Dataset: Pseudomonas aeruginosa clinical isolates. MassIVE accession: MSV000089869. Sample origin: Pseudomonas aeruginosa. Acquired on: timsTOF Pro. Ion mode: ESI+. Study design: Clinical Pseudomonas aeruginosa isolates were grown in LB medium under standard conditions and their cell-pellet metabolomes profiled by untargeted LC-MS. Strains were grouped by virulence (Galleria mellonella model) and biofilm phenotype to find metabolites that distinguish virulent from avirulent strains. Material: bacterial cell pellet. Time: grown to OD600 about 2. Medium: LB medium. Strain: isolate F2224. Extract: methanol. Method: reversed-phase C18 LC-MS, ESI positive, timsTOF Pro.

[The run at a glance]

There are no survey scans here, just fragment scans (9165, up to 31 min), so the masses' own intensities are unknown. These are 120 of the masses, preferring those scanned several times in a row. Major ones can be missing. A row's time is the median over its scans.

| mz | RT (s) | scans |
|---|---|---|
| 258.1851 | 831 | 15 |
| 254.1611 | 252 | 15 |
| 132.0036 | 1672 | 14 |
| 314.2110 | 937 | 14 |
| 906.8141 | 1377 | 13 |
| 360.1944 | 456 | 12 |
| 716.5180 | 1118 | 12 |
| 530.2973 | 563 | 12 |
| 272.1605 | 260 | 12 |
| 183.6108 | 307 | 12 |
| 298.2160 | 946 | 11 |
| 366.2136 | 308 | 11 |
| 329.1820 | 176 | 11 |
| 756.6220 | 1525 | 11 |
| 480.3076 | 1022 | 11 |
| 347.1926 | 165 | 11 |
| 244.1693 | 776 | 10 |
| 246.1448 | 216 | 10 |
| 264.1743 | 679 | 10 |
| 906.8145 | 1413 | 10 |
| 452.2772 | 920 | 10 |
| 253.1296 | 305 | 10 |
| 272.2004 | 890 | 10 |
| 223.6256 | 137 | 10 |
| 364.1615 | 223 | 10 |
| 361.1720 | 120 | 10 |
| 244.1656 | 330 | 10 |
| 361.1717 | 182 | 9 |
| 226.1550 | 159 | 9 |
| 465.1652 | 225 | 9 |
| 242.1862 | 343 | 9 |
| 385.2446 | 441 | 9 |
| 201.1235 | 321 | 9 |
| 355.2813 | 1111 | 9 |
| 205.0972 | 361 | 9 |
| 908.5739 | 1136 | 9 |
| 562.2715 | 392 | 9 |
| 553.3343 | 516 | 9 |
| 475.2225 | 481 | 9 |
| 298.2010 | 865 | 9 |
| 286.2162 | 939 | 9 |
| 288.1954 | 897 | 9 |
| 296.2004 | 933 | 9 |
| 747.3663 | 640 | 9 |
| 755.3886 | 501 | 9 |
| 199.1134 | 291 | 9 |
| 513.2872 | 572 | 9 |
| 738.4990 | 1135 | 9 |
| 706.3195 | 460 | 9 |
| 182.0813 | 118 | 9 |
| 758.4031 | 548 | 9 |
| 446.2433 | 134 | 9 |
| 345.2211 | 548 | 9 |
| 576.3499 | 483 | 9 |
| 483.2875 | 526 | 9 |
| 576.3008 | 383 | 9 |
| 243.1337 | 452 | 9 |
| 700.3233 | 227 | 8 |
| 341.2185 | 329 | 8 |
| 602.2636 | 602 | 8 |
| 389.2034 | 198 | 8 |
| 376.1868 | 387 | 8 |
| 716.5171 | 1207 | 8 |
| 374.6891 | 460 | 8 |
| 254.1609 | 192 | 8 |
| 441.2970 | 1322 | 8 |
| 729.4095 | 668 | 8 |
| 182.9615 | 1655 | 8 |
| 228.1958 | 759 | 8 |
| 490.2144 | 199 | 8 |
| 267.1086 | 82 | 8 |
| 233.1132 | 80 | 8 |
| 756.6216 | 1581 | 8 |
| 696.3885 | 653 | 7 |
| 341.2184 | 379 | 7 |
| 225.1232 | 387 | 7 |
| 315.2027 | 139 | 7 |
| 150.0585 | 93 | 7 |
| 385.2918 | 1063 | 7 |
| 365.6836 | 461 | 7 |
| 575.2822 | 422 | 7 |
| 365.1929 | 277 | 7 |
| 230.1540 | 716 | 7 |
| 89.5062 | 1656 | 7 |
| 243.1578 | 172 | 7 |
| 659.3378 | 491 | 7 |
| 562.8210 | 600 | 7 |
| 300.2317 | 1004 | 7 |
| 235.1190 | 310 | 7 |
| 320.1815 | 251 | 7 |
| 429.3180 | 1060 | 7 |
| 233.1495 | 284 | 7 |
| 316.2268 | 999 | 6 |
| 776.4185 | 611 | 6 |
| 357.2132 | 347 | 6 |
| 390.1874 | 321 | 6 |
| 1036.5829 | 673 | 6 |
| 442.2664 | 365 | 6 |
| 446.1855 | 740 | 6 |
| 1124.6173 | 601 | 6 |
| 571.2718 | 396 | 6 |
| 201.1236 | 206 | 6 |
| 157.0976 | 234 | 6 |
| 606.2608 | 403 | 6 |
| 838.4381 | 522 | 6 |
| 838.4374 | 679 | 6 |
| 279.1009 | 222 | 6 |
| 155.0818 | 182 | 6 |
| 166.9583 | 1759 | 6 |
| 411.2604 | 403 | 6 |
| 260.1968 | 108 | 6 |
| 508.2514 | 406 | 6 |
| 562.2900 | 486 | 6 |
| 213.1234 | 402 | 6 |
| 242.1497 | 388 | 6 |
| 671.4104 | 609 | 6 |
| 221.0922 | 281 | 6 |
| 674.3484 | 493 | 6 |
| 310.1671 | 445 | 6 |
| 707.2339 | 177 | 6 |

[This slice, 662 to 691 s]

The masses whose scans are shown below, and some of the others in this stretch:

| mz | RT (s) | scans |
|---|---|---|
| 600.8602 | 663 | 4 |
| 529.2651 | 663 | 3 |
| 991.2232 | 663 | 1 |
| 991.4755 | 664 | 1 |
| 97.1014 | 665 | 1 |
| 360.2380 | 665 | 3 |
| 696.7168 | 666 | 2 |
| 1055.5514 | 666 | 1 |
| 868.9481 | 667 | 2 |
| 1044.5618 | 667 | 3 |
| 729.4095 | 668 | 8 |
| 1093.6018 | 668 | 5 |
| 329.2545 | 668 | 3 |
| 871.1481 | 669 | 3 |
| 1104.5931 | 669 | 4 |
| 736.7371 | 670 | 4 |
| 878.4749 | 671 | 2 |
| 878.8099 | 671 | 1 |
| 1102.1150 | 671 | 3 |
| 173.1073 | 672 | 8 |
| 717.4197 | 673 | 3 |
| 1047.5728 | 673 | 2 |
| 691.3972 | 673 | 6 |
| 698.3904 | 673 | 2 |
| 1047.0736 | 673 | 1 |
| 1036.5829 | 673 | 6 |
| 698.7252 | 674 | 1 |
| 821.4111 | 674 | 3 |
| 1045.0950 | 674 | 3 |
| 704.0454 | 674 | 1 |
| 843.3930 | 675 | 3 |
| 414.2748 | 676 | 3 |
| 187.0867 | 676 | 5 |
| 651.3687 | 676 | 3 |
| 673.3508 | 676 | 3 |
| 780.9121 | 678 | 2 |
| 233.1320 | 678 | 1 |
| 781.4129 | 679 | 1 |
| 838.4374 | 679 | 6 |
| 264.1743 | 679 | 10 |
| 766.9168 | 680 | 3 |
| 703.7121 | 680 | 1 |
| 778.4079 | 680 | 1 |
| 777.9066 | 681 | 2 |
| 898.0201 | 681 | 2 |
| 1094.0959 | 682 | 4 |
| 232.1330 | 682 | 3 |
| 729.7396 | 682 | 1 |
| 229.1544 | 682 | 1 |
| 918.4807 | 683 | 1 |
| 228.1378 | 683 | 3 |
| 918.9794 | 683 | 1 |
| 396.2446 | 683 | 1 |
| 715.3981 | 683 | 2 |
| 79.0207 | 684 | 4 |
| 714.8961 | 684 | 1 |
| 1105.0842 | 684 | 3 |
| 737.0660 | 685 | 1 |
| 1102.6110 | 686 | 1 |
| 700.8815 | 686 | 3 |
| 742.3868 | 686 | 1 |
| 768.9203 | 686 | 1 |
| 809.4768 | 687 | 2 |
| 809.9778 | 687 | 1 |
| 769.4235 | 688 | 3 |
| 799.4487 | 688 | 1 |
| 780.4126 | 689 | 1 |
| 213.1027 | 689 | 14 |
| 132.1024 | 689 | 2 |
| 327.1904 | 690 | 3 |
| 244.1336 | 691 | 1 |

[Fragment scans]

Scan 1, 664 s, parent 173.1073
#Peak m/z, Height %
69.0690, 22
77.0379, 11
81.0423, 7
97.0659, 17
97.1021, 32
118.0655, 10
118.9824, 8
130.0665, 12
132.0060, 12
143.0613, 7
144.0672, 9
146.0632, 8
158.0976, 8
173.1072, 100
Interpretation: Ion formula probably C11H13N2+.

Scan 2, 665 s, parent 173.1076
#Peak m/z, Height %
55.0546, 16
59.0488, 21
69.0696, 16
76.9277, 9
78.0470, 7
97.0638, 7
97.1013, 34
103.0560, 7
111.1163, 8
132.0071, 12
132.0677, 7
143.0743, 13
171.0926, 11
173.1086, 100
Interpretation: Ion formula probably C11H13N2+.

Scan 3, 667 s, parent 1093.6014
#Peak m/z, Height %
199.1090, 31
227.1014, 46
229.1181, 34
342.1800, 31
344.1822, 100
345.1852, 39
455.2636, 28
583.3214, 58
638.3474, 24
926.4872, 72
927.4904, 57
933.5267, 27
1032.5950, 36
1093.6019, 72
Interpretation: Unassigned.

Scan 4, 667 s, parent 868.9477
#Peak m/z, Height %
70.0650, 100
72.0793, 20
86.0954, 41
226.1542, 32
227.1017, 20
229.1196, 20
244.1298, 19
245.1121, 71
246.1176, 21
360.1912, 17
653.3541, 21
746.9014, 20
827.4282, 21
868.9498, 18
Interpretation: By mass alone: 70.0650 C4H8N+. Commonly read as 70.0650 (proline immonium), though other structures fit.

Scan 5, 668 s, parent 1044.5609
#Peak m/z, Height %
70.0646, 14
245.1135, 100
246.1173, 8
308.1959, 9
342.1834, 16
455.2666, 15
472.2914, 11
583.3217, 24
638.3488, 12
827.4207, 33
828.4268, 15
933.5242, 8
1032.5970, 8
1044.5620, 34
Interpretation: By mass alone: 70.0646 C4H8N+.

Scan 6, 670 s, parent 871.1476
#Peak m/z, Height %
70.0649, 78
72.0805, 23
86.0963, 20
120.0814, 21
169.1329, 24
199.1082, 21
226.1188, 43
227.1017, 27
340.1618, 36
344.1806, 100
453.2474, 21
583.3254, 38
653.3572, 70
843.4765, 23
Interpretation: By mass alone: 120.0814 C8H10N+, 86.0963 C5H12N+, 72.0805 C4H10N+, 70.0649 C4H8N+. Commonly read as 120.0814 (phenylalanine immonium), 86.0963 (leucine or isoleucine immonium), 70.0649 (proline immonium), though other structures fit.

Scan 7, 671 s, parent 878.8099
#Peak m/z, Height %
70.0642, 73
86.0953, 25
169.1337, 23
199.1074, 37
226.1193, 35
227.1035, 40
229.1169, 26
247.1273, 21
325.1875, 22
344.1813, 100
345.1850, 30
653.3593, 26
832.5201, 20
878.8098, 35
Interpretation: Unassigned.

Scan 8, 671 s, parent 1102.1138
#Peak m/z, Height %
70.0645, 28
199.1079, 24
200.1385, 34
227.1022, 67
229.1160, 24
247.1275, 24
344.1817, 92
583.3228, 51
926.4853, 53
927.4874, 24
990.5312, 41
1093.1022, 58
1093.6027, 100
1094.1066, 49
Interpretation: By mass alone: 70.0645 C4H8N+. Commonly read as 70.0645 (proline immonium), though other structures fit.

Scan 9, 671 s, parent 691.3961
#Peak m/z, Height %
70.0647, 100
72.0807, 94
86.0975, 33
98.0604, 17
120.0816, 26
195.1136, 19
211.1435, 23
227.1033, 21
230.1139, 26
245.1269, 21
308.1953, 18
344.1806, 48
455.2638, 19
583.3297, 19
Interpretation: By mass alone: 120.0816 C8H10N+, 98.0604 C5H8NO+, 72.0807 C4H10N+, 70.0647 C4H8N+. Commonly read as 120.0816 (phenylalanine immonium), 70.0647 (proline immonium), though other structures fit.

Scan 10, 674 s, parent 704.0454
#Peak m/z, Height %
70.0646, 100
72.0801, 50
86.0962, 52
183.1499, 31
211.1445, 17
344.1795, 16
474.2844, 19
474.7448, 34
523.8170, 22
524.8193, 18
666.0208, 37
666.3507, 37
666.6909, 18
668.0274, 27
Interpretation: Mass differences fit 2 H2O to 668.0274. By mass alone: 86.0962 C5H12N+, 72.0801 C4H10N+, 70.0646 C4H8N+. Commonly read as 86.0962 (leucine or isoleucine immonium), 70.0646 (proline immonium), though other structures fit.

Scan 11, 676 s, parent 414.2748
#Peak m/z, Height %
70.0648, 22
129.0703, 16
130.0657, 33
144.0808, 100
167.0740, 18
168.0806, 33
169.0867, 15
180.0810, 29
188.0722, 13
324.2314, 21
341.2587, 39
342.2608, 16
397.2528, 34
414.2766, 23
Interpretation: Likely formula C24H35N3O3 ([M+H]+, ion C24H36N3O3+).
Possible structures for C24H35N3O3 [M+H]+ (probability):
- NC(=O)CCCCCCCCCCCC1NC(C(=O)O)Cc2c1[nH]c1ccccc21 (in silico): 17%
- none of these: 83%
Peaks:
- 70.0648 C4H8N+
- 129.0703 C10H9+
- 130.0657 C9H8N+
- 144.0808 C10H10N+
- 167.0740 C12H9N+•
- 168.0806 C12H10N+
- 180.0810 C13H10N+
- 324.2314 C22H30NO+
- 341.2587 C22H33N2O+
- 414.2766 C24H36N3O3+ precursor

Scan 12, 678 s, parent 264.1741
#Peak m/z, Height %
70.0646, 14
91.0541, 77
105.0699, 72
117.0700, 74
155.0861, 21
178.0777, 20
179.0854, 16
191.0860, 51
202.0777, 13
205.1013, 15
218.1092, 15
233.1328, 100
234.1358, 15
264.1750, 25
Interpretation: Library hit: Nortriptyline; C19H21N; [M+H]+; CNCCC=C1c2ccccc2CCc2ccccc21. Compound class: Dibenzocycloheptenes.
Peaks:
- 70.0646 C4H8N+
- 91.0541 C7H7+ benzyl/tropylium
- 105.0699 C8H9+
- 117.0700 C9H9+
- 155.0861 C12H11+
- 178.0777 C14H10+•
- 179.0854 C14H11+
- 191.0860 C15H11+
- 205.1013 C16H13+ (*C=C1c2ccccc2CCc2ccccc21)
- 218.1092 C17H14+•
- 233.1328 C18H17+
- 264.1750 C19H22N+ precursor

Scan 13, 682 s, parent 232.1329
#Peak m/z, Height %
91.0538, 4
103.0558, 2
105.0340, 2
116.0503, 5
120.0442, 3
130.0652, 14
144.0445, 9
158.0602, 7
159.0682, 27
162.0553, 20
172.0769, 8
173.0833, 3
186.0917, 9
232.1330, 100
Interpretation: Likely formula C14H17NO2 ([M+H]+, ion C14H18NO2+). Likely class: Quinolines and derivatives.
Possible structures for C14H17NO2 [M+H]+ (probability):
- 1-hydroxy-2-pentylquinolin-4-one, CCCCCc1cc(=O)c2ccccc2n1O: 33%
- none of these: 67%
Peaks:
- 91.0538 C7H7+
- 105.0340 C7H5O+
- 116.0503 C8H6N+
- 120.0442 C7H6NO+
- 130.0652 C9H8N+
- 144.0445 C9H6NO+
- 158.0602 C10H8NO+
- 159.0682 C10H9NO+•
- 162.0553 C9H8NO2+
- 172.0769 C11H10NO+
- 186.0917 C12H12NO+
- 232.1330 C14H18NO2+ precursor

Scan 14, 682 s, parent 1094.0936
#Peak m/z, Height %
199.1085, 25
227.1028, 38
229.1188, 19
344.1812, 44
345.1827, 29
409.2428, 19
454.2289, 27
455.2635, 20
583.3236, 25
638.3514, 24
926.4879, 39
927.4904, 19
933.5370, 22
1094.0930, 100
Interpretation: No confident match or formula.

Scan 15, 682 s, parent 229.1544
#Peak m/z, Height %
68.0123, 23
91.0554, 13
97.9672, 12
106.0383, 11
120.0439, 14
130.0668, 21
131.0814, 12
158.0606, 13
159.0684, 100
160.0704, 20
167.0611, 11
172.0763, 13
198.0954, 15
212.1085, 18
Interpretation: By mass alone: 131.0814 C5H11N2O2+.

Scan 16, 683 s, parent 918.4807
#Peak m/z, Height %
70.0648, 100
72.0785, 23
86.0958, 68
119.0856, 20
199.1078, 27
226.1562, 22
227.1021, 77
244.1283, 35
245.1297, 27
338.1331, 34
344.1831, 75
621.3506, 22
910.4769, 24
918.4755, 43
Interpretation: By mass alone: 119.0856 C9H11+, 86.0958 C5H12N+, 70.0648 C4H8N+. Commonly read as 86.0958 (leucine or isoleucine immonium), 70.0648 (proline immonium), though other structures fit.

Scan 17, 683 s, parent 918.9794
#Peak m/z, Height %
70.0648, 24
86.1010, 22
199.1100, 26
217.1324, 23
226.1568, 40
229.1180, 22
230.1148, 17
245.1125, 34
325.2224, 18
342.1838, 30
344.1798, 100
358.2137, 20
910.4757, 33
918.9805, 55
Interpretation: By mass alone: 70.0648 C4H8N+. Commonly read as 70.0648 (proline immonium), though other structures fit.

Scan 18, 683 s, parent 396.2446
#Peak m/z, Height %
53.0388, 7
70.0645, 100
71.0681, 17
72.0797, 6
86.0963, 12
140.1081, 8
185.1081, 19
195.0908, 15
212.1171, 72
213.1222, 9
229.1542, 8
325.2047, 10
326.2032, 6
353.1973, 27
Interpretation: By mass alone: 86.0963 C5H12N+, 70.0645 C4H8N+, 53.0388 C4H5+. Commonly read as 70.0645 (proline immonium), though other structures fit.

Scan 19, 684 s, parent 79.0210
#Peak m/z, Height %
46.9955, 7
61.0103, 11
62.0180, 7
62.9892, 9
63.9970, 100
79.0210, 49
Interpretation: [M+H]+ of C2H6OS, probably Dimethyl sulfoxide, C[S+](C)[O-].
Possible structures for C2H6OS [M+H]+ (probability):
- Dimethyl sulfoxide, C[S+](C)[O-]: 78%
- none of these: 22%
Peaks:
- 46.9955 CH3S+
- 61.0103 C2H5S+
- 62.9892 CH3OS+
- 79.0210 C2H7OS+ precursor

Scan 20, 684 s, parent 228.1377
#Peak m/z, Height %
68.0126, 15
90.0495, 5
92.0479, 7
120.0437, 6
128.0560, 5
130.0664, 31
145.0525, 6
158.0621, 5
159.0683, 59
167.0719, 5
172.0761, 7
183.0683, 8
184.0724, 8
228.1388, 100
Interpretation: Composition C15H18NO+; not identified further. A better scan would help confirm this.
Possible structures for C15H17NO [M+H]+ (probability):
- 2-[(E)-3-methylpent-2-enyl]-1H-quinolin-4-one, CCC(C)=CCc1cc(=O)c2ccccc2[nH]1: 13%
- none of these: 87%
Peaks:
- 68.0126 C3H2NO+
- 120.0437 C7H6NO+
- 145.0525 C9H7NO+•
- 159.0683 C10H9NO+•
- 172.0761 C11H10NO+
- 228.1388 C15H18NO+ precursor

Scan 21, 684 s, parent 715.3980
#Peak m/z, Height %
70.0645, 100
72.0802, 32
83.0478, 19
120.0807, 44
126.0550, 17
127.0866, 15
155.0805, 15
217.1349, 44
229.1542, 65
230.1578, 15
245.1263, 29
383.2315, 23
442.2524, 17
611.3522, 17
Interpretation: By mass alone: 120.0807 C8H10N+, 72.0802 C4H10N+, 70.0645 C4H8N+. Commonly read as 120.0807 (phenylalanine immonium), 70.0645 (proline immonium), though other structures fit.

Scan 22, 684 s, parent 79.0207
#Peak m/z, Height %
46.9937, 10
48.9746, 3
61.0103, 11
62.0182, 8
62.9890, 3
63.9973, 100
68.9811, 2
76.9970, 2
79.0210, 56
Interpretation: [M+H]+ of C2H6OS, probably Dimethyl sulfoxide, C[S+](C)[O-].
Possible structures for C2H6OS [M+H]+ (probability):
- Dimethyl sulfoxide, C[S+](C)[O-]: 78%
- none of these: 22%
Peaks:
- 61.0103 C2H5S+
- 79.0210 C2H7OS+ precursor

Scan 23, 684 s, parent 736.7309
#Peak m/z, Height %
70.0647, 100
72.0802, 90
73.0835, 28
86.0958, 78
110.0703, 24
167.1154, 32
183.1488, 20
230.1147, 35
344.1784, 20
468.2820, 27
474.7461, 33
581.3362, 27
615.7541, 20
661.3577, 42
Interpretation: By mass alone: 86.0958 C5H12N+, 72.0802 C4H10N+, 70.0647 C4H8N+. Commonly read as 86.0958 (leucine or isoleucine immonium), 70.0647 (proline immonium), though other structures fit. Tentative formulas, best first: C51H94NO+ 0.08.

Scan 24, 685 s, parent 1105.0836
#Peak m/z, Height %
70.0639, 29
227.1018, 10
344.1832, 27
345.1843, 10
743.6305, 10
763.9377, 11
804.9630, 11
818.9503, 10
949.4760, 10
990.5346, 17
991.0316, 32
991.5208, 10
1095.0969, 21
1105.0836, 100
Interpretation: No confident match or formula.

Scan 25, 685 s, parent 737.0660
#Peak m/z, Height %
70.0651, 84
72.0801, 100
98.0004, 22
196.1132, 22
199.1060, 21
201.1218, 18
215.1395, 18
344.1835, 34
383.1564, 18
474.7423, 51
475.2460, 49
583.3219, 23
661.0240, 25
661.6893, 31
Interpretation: By mass alone: 72.0801 C4H10N+, 70.0651 C4H8N+. Commonly read as 70.0651 (proline immonium), though other structures fit.

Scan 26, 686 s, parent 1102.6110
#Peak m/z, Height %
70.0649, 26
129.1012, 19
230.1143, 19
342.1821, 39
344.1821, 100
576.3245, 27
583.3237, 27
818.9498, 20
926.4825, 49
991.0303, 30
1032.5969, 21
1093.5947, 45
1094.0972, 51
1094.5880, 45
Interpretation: By mass alone: 70.0649 C4H8N+. Commonly read as 70.0649 (proline immonium), though other structures fit.

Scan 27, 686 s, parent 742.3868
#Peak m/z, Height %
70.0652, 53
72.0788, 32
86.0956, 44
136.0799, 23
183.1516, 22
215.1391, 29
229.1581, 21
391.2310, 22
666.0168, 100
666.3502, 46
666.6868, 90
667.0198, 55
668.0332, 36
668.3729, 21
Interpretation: By mass alone: 70.0652 C4H8N+. Commonly read as 70.0652 (proline immonium), though other structures fit.

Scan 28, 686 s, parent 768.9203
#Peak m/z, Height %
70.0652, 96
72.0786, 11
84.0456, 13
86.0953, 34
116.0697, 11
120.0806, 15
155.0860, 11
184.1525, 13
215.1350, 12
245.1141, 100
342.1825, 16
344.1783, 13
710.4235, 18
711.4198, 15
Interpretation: By mass alone: 155.0860 C12H11+, 120.0806 C8H10N+, 70.0652 C4H8N+. Commonly read as 120.0806 (phenylalanine immonium), 70.0652 (proline immonium), though other structures fit.

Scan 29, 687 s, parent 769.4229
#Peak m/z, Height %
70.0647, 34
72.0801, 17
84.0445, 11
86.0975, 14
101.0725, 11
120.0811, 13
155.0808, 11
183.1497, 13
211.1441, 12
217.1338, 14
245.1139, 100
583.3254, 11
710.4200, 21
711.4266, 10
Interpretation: By mass alone: 120.0811 C8H10N+, 84.0445 C4H6NO+, 72.0801 C4H10N+, 70.0647 C4H8N+. Commonly read as 70.0647 (proline immonium), though other structures fit.

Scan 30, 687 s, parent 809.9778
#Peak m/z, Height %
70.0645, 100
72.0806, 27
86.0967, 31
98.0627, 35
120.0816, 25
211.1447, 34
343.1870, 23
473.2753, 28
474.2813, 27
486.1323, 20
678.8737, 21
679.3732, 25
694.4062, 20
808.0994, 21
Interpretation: By mass alone: 120.0816 C8H10N+, 86.0967 C5H12N+, 72.0806 C4H10N+, 70.0645 C4H8N+. Commonly read as 120.0816 (phenylalanine immonium), 86.0967 (leucine or isoleucine immonium), 70.0645 (proline immonium), though other structures fit.

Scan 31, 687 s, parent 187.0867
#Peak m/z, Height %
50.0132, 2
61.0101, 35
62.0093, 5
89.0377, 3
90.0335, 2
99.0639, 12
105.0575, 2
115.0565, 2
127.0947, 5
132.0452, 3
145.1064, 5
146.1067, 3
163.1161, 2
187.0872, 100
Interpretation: Ion formula probably C11H11N2O+.

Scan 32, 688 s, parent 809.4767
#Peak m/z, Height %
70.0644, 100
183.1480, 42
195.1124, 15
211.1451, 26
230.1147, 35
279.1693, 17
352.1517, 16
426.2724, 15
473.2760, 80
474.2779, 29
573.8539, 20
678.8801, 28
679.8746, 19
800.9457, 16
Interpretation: Unassigned.

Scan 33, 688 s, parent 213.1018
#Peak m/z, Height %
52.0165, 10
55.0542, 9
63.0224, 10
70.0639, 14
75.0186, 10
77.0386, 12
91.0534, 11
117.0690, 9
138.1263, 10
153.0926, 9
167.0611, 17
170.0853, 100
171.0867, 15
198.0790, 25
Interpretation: Likely formula C13H12N2O ([M+H]+, ion C13H13N2O+).

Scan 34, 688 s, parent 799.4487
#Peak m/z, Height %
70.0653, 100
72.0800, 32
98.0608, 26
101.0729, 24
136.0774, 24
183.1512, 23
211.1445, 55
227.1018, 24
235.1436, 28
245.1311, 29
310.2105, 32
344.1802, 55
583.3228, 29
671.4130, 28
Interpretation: By mass alone: 98.0608 C5H8NO+, 70.0653 C4H8N+. Commonly read as 70.0653 (proline immonium), though other structures fit.

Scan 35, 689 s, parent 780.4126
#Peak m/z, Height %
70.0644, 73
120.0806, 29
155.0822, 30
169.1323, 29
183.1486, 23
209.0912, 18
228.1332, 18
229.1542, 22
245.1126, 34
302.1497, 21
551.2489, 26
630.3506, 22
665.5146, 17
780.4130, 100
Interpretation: By mass alone: 120.0806 C8H10N+, 70.0644 C4H8N+. Commonly read as 120.0806 (phenylalanine immonium), 70.0644 (proline immonium), though other structures fit.

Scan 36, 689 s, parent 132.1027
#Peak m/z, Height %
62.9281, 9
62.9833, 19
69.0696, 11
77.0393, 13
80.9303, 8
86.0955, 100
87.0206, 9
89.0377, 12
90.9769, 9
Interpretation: By mass alone: 69.0696 C5H9+.

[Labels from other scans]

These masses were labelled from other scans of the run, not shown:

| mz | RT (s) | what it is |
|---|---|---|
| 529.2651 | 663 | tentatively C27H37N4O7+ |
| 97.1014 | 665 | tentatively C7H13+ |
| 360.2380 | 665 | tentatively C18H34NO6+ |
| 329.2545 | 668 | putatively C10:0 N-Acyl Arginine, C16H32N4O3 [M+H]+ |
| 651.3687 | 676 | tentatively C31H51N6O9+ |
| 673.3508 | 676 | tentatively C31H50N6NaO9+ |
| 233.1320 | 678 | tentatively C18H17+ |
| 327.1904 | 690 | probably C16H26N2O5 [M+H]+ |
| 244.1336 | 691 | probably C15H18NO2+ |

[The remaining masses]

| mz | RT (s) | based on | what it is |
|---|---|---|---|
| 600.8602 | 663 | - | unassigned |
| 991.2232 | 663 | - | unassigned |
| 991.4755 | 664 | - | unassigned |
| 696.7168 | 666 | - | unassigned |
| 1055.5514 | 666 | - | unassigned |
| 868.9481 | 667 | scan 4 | unassigned |
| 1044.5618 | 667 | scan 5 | unassigned |
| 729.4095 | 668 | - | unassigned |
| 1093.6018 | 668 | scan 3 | unassigned |
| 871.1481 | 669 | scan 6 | unassigned |
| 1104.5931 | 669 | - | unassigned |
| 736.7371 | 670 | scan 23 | unassigned |
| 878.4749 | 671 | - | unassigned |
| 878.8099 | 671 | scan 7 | unassigned |
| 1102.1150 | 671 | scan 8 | unassigned |
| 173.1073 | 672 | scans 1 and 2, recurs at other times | tentatively C11H13N2+ (perhaps background, or a peak's tail) |
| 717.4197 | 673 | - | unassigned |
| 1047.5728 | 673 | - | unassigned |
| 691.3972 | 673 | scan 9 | unassigned |
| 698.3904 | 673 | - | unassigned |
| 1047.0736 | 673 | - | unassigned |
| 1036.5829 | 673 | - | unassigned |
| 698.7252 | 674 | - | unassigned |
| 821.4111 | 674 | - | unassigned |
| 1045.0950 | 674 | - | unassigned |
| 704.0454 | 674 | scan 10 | unassigned |
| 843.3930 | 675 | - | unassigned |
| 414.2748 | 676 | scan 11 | probably C24H35N3O3 [M+H]+ |
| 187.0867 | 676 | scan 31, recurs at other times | tentatively C11H11N2O+ (perhaps background, or a peak's tail) |
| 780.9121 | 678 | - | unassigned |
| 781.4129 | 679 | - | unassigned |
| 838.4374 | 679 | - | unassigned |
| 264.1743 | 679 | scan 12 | putatively Nortriptyline, C19H21N [M+H]+ |
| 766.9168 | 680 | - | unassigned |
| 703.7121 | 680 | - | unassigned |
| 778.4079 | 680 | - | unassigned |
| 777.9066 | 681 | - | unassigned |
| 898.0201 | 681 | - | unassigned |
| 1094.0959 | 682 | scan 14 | unassigned |
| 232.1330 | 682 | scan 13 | probably C14H17NO2 [M+H]+ |
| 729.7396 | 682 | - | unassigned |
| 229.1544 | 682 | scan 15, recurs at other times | unassigned (perhaps background, or a peak's tail) |
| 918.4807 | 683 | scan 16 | unassigned |
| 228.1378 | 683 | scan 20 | probably C15H18NO+ |
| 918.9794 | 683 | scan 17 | unassigned |
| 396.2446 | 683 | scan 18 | unassigned |
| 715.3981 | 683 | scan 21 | unassigned |
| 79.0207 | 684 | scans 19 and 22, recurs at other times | likely Dimethyl sulfoxide, C2H6OS [M+H]+, usually a lab contaminant (perhaps background, or a peak's tail) |
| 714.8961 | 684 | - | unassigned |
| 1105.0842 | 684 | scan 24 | unassigned |
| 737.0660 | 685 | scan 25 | unassigned |
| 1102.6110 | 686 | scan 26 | unassigned |
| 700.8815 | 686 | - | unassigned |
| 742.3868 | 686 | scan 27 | unassigned |
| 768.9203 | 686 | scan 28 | unassigned |
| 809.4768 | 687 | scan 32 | unassigned |
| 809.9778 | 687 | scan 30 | unassigned |
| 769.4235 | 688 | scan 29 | unassigned |
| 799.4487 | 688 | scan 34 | unassigned |
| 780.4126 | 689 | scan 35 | unassigned |
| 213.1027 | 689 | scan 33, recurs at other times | probably C13H12N2O [M+H]+ (perhaps background, or a peak's tail) |
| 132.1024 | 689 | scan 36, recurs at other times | unassigned (perhaps background, or a peak's tail) |